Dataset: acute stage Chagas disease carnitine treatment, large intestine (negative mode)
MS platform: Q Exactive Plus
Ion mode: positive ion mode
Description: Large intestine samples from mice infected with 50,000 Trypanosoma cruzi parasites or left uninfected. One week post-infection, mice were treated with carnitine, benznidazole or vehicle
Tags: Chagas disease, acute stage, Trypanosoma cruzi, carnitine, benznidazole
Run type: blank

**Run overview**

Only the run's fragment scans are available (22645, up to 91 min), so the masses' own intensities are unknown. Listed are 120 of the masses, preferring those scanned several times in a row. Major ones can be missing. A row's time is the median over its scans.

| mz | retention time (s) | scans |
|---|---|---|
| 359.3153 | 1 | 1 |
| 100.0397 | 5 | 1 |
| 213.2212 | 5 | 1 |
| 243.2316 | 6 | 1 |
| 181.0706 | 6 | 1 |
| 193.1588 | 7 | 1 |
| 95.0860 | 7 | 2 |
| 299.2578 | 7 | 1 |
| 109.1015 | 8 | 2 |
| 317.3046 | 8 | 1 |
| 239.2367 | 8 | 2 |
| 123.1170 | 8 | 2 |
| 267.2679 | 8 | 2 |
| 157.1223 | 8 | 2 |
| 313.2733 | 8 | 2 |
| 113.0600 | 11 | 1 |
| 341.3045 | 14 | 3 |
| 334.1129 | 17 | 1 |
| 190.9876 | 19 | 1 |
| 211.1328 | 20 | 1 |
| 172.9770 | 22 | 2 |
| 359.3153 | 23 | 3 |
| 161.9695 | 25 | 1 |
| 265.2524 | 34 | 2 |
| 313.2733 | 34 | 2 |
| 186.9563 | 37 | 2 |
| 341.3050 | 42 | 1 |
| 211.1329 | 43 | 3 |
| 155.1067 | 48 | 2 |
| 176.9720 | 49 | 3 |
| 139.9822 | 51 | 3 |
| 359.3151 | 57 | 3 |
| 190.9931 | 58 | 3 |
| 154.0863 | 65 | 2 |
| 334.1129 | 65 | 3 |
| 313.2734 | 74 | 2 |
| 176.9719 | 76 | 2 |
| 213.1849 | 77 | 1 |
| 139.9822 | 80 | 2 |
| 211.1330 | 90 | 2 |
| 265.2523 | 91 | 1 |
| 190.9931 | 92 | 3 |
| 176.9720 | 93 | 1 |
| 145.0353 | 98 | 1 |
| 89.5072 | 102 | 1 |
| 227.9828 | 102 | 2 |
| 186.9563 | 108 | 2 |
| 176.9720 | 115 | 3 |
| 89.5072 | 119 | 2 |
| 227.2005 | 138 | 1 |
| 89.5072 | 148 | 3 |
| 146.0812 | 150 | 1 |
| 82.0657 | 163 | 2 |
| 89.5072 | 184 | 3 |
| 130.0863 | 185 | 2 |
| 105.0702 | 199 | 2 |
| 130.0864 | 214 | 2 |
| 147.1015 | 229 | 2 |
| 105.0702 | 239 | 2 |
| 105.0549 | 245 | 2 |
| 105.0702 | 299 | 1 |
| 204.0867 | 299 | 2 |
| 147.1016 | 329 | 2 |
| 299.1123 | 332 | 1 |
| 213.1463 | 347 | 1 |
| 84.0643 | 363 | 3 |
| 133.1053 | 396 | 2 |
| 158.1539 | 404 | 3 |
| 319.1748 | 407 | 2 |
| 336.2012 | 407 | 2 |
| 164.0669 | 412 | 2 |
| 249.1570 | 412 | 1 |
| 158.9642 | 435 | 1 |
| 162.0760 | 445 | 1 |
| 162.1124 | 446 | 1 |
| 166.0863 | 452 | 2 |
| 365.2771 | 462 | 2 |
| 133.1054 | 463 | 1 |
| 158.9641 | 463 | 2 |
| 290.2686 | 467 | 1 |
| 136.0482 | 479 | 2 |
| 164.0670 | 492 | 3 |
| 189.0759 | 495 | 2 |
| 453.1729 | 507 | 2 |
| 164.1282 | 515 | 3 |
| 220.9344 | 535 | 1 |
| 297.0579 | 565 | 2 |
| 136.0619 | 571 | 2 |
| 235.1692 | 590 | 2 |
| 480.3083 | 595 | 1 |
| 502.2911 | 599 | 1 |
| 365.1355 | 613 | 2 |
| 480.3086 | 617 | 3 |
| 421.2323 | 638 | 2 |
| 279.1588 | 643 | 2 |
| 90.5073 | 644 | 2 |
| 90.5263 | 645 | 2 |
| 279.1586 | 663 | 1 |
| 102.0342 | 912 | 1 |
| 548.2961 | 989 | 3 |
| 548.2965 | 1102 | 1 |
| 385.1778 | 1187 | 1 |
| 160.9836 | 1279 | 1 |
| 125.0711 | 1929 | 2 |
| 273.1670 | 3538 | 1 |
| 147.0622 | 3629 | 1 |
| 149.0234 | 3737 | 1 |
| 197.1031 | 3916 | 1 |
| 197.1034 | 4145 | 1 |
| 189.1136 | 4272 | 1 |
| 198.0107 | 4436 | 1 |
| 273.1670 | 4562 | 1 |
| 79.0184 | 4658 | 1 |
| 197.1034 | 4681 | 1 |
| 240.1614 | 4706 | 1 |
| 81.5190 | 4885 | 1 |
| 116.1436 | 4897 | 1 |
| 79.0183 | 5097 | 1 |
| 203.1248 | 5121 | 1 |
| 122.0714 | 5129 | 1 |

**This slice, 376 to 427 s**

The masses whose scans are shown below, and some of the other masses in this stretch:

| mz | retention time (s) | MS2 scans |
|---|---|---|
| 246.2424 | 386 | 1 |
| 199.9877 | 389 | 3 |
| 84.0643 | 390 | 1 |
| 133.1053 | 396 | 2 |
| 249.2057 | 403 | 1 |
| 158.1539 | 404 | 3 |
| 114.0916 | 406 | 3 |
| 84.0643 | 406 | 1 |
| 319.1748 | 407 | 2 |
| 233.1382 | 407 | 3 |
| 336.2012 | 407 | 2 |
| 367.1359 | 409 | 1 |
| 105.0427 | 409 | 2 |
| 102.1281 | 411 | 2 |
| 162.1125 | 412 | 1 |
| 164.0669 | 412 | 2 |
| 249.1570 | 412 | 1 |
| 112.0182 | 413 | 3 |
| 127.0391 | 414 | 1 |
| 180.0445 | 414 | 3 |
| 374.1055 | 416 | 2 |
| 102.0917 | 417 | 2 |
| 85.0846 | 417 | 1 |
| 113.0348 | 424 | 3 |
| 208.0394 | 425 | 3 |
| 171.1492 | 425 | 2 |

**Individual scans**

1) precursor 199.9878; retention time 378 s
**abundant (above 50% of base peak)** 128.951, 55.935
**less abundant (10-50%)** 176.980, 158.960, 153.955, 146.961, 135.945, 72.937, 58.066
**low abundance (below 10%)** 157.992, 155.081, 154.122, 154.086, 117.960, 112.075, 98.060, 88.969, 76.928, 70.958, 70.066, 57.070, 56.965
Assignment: Reads as inorganic or metal-containing ion. (p = 0.80)

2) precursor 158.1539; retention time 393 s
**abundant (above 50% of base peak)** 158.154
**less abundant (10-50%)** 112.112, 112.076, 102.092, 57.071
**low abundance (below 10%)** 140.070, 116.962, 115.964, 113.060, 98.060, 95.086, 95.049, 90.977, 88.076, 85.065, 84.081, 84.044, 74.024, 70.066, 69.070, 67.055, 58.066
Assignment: Ion C9H20NO+, likely [M+H]+ of C9H19NO; structure open. (p = 0.95).
Assigned peaks:
- 57.071 C4H9+
- 58.066 C3H8N+
- 67.055 C5H7+
- 69.070 C5H9+ (C4H11NO lost)
- 70.066 C4H8N+ (C5H12O lost)
- 84.081 C5H10N+ (C4H10O lost)
- 85.065 C5H9O+ (C4H11N lost)
- 88.076 C4H10NO+ (C5H10 lost)
- 95.086 C7H11+
- 102.092 C5H12NO+ (C4H8 lost)
- 112.112 C7H14N+ (C2H6O lost)
- 158.154 precursor
Chance of each structure for C9H19NO [M+H]+:
- N,N-dibutylformamide, CCCCN(C=O)CCCC: 0.12
- N-(2-methylpropyl)pentanamide, CCCCC(=O)NCC(C)C: 0.04
- something else: 0.84

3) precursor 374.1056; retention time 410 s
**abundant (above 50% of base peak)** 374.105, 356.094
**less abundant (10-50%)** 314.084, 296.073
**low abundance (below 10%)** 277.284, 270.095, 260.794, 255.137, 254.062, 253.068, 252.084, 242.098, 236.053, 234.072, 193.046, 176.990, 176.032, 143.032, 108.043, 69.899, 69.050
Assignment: Ion C13H21NNaO10+, likely [M+Na]+ of C13H21NO10; structure open.

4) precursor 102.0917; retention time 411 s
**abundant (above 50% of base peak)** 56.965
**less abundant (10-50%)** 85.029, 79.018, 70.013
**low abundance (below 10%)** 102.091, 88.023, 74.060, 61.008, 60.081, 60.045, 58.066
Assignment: Formula: undetermined. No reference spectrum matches.

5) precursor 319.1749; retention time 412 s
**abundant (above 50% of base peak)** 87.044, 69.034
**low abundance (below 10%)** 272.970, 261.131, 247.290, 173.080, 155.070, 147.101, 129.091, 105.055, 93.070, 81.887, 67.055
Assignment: Ion C15H27O7+, likely [M+H]+ of C15H26O7; structure open. (p = 0.79).
Assigned peaks:
- 69.034 C4H5O+
- 87.044 C4H7O2+
- 105.055 C4H9O3+
- 147.101 C7H15O3+
- 155.070 C8H11O3+
- 173.080 C8H13O4+
Chance of each structure for C15H26O7 [M+H]+:
- CC(O)CC(=O)OC(C)CC(=O)OC(C)CC(=O)OC(C)C (in silico): 0.18
- something else: 0.82

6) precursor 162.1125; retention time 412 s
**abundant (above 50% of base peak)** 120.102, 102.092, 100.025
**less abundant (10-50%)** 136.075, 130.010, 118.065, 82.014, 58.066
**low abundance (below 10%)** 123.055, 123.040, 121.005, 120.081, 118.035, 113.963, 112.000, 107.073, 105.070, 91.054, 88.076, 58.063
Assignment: Tentative composition C7H16NO3+. Some main peaks are unassigned, so the spectrum may be mixed.

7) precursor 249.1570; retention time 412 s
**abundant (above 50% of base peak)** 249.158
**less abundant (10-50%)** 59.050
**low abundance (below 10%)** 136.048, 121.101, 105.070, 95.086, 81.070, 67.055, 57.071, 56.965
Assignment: Low-mass fragments fit 121.101 C9H13+, 81.070 C6H9+. Formula: undetermined. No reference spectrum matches.

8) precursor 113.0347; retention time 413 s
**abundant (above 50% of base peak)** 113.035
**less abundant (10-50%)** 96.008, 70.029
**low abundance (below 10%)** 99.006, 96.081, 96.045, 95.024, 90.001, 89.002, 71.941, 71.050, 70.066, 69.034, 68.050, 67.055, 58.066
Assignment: Tentatively Uracil, O=c1cc[nH]c(=O)[nH]1 or a related isomer (C4H4N2O2, [M+H]+). (p = 0.58). Class: Diazines.
Assigned peaks:
- 70.029 C3H4NO+ (HNCO lost)
- 95.024 C4H3N2O+ (H2O lost)
- 96.008 C4H2NO2+ (NH3 lost)
- 113.035 precursor
Chance of each structure for C4H4N2O2 [M+H]+:
- Uracil, O=c1cc[nH]c(=O)[nH]1: 0.49
- something else: 0.51

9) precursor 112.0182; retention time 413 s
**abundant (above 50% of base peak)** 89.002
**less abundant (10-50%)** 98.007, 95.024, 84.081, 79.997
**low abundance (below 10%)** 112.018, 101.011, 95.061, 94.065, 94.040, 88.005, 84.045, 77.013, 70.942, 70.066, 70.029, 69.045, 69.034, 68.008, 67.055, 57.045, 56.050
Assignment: Formula: undetermined. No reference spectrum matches.

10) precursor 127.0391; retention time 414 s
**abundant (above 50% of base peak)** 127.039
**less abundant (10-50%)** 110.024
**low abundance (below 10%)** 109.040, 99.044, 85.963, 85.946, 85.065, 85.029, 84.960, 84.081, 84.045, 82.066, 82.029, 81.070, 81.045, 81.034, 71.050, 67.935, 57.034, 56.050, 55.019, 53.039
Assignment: Precursor loses CO to 99.044, CH2O2 to 81.034, C2H2O3 to 53.039. Low-mass fragments fit 99.044 C5H7O2+, 85.029 C4H5O2+, 82.029 C4H4NO+, 81.045 C4H5N2+, 81.034 C5H5O+. Formula: undetermined. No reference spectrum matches.

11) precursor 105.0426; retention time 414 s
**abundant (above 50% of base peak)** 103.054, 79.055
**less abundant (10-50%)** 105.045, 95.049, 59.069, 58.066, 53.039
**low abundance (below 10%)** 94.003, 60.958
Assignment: Formula: undetermined. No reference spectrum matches.

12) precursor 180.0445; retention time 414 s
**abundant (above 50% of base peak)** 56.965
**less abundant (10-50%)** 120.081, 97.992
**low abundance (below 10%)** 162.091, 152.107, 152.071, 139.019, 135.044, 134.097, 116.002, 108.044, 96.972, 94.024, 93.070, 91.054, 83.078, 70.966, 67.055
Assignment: Probably not a sample metabolite as such: calcium adduct ion, CaC6H10N3O+. (p = 0.77)

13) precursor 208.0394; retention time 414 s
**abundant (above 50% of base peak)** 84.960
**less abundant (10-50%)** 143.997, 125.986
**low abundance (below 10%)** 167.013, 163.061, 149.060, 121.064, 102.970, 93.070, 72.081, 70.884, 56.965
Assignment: Reads as inorganic or metal-containing ion. (p = 0.80)

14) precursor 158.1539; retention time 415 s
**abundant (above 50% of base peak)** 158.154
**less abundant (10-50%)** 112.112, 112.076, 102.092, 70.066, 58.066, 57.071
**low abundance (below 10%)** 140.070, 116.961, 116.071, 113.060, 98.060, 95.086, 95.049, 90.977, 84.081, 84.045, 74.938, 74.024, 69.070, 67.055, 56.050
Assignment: Tentative composition C9H20NO+. (p = 0.79).
Assigned peaks:
- 56.050 C3H6N+
- 57.071 C4H9+
- 58.066 C3H8N+
- 67.055 C5H7+
- 69.070 C5H9+ (C4H11NO lost)
- 70.066 C4H8N+ (C5H12O lost)
- 84.081 C5H10N+ (C4H10O lost)
- 95.086 C7H11+
- 102.092 C5H12NO+ (C4H8 lost)
- 112.112 C7H14N+ (C2H6O lost)
- 158.154 precursor

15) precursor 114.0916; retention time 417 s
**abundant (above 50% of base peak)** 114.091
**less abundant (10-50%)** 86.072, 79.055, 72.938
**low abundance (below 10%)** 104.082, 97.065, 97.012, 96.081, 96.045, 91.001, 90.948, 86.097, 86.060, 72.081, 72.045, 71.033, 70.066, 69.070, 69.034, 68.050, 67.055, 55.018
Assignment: Tentatively Caprolactam, OC1=NCCCCC1 (C6H11NO, [M+H]+).

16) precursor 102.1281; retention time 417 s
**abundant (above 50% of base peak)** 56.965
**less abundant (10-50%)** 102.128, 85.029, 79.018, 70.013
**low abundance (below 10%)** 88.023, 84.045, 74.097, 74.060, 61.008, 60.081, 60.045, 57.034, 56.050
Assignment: Formula: undetermined. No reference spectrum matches.

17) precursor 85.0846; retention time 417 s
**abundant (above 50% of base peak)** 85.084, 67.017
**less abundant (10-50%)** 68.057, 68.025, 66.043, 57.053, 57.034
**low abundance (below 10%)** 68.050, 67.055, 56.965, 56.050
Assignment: Precursor loses C2H4 to 57.053. Formula: undetermined. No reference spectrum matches.

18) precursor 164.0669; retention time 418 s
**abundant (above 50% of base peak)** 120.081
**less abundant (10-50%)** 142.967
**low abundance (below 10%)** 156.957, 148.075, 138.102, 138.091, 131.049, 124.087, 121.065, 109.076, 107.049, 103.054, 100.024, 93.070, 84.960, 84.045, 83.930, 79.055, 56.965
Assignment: Low-mass fragments fit 103.054 C8H7+. Formula: undetermined. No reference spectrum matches.

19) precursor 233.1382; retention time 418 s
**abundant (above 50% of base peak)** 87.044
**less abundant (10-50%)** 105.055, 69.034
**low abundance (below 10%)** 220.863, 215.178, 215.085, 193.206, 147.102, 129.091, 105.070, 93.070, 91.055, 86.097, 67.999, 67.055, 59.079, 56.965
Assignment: Ion C11H21O5+, likely [M+H]+ of C11H20O5; structure open. (p = 0.82).
Assigned peaks:
- 69.034 C4H5O+
- 87.044 C4H7O2+
- 105.055 C4H9O3+
Chance of each structure for C11H20O5 [M+H]+:
- CC(O)CC(=O)OC(C)CC(=O)OC(C)C (in silico): 0.10
- something else: 0.90

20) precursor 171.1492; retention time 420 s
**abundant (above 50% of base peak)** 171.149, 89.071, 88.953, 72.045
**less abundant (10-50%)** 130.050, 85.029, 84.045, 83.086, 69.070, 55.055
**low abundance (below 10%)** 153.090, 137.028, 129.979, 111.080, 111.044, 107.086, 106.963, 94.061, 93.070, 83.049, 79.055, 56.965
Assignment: Ion C9H19N2O+, likely [M+H]+ of C9H18N2O; structure open. (p = 0.89).
Assigned peaks:
- 55.055 C4H7+
- 69.070 C5H9+
- 72.045 C3H6NO+ (C6H13N lost)
- 83.049 C5H7O+ (C4H12N2 lost)
- 83.086 C6H11+ (C3H8N2O lost)
- 84.045 C4H6NO+ (C5H13N lost)
- 89.071 C3H9N2O+ (C6H10 lost)
- 171.149 precursor
Chance of each structure for C9H18N2O [M+H]+:
- 3-Cyclohexyl-1,1-dimethylurea, CN(C)C(=O)NC1CCCCC1: 0.35
- something else: 0.65

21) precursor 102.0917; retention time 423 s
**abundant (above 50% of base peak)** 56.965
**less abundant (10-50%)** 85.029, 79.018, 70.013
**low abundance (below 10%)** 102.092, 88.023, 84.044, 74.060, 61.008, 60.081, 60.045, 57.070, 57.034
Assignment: Formula: undetermined. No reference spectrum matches.

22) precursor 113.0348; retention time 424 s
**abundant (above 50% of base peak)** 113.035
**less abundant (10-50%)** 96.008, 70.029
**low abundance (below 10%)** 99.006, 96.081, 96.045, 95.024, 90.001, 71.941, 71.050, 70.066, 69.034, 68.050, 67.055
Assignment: Tentatively Uracil, O=c1cc[nH]c(=O)[nH]1 or a related isomer (C4H4N2O2, [M+H]+). (p = 0.58). Class: Diazines.
Assigned peaks:
- 70.029 C3H4NO+ (HNCO lost)
- 95.024 C4H3N2O+ (H2O lost)
- 96.008 C4H2NO2+ (NH3 lost)
- 113.035 precursor
Chance of each structure for C4H4N2O2 [M+H]+:
- Uracil, O=c1cc[nH]c(=O)[nH]1: 0.49
- something else: 0.51

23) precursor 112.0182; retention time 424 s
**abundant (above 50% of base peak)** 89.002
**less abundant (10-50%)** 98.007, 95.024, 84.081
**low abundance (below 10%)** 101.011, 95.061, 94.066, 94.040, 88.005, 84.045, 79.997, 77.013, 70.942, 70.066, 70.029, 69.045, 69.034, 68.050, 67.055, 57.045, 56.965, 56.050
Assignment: Formula: undetermined. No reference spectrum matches.

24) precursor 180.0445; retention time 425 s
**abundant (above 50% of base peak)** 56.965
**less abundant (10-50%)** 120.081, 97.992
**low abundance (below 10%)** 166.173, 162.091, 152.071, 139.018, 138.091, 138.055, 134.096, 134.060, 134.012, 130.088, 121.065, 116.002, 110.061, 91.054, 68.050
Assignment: Probably not a sample metabolite as such: calcium adduct ion, CaC6H10N3O+. (p = 0.77)

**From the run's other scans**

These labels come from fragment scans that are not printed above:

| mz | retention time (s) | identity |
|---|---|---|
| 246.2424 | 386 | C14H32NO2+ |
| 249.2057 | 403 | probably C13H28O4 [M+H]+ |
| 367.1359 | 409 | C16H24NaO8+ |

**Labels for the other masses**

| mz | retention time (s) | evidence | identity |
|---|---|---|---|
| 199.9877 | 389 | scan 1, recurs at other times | probably an inorganic or metal-containing ion (perhaps background, or a peak's tail) |
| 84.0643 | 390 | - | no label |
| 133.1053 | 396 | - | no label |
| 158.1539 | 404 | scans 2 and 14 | probably C9H19NO [M+H]+ |
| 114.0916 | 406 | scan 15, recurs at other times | tentatively Caprolactam, C6H11NO [M+H]+, usually a lab contaminant (perhaps background, or a peak's tail) |
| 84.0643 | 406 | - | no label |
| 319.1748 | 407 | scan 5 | probably C15H26O7 [M+H]+ |
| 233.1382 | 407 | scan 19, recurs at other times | probably C11H20O5 [M+H]+ (perhaps background, or a peak's tail) |
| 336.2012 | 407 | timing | probably [M+NH4]+ of the molecule that gives 319.1748 (C15H26O7) |
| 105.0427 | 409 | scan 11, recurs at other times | no label (perhaps background, or a peak's tail) |
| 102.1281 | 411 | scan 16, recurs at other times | no label (perhaps background, or a peak's tail) |
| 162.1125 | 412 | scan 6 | tentatively C7H16NO3+ (the spectrum may be mixed) |
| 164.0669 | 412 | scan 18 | no label |
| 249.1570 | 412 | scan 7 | no label |
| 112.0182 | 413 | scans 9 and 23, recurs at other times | no label (perhaps background, or a peak's tail) |
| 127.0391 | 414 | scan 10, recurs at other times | no label (perhaps background, or a peak's tail) |
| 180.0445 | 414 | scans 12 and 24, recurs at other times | probably a calcium adduct ion (perhaps background, or a peak's tail) |
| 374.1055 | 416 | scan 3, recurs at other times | probably C13H21NO10 [M+Na]+ (perhaps background, or a peak's tail) |
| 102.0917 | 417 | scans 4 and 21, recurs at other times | no label (perhaps background, or a peak's tail) |
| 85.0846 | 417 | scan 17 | no label |
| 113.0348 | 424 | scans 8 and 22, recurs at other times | tentatively Uracil or an isomer, C4H4N2O2 [M+H]+ (perhaps background, or a peak's tail) |
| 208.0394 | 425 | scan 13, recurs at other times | probably an inorganic or metal-containing ion (perhaps background, or a peak's tail) |
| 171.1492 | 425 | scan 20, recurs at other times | probably C9H18N2O [M+H]+ (perhaps background, or a peak's tail) |

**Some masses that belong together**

- At 407 s, 2 masses probably come from one molecule, C15H26O7: 319.1748 [M+H]+ and 336.2012 [M+NH4]+.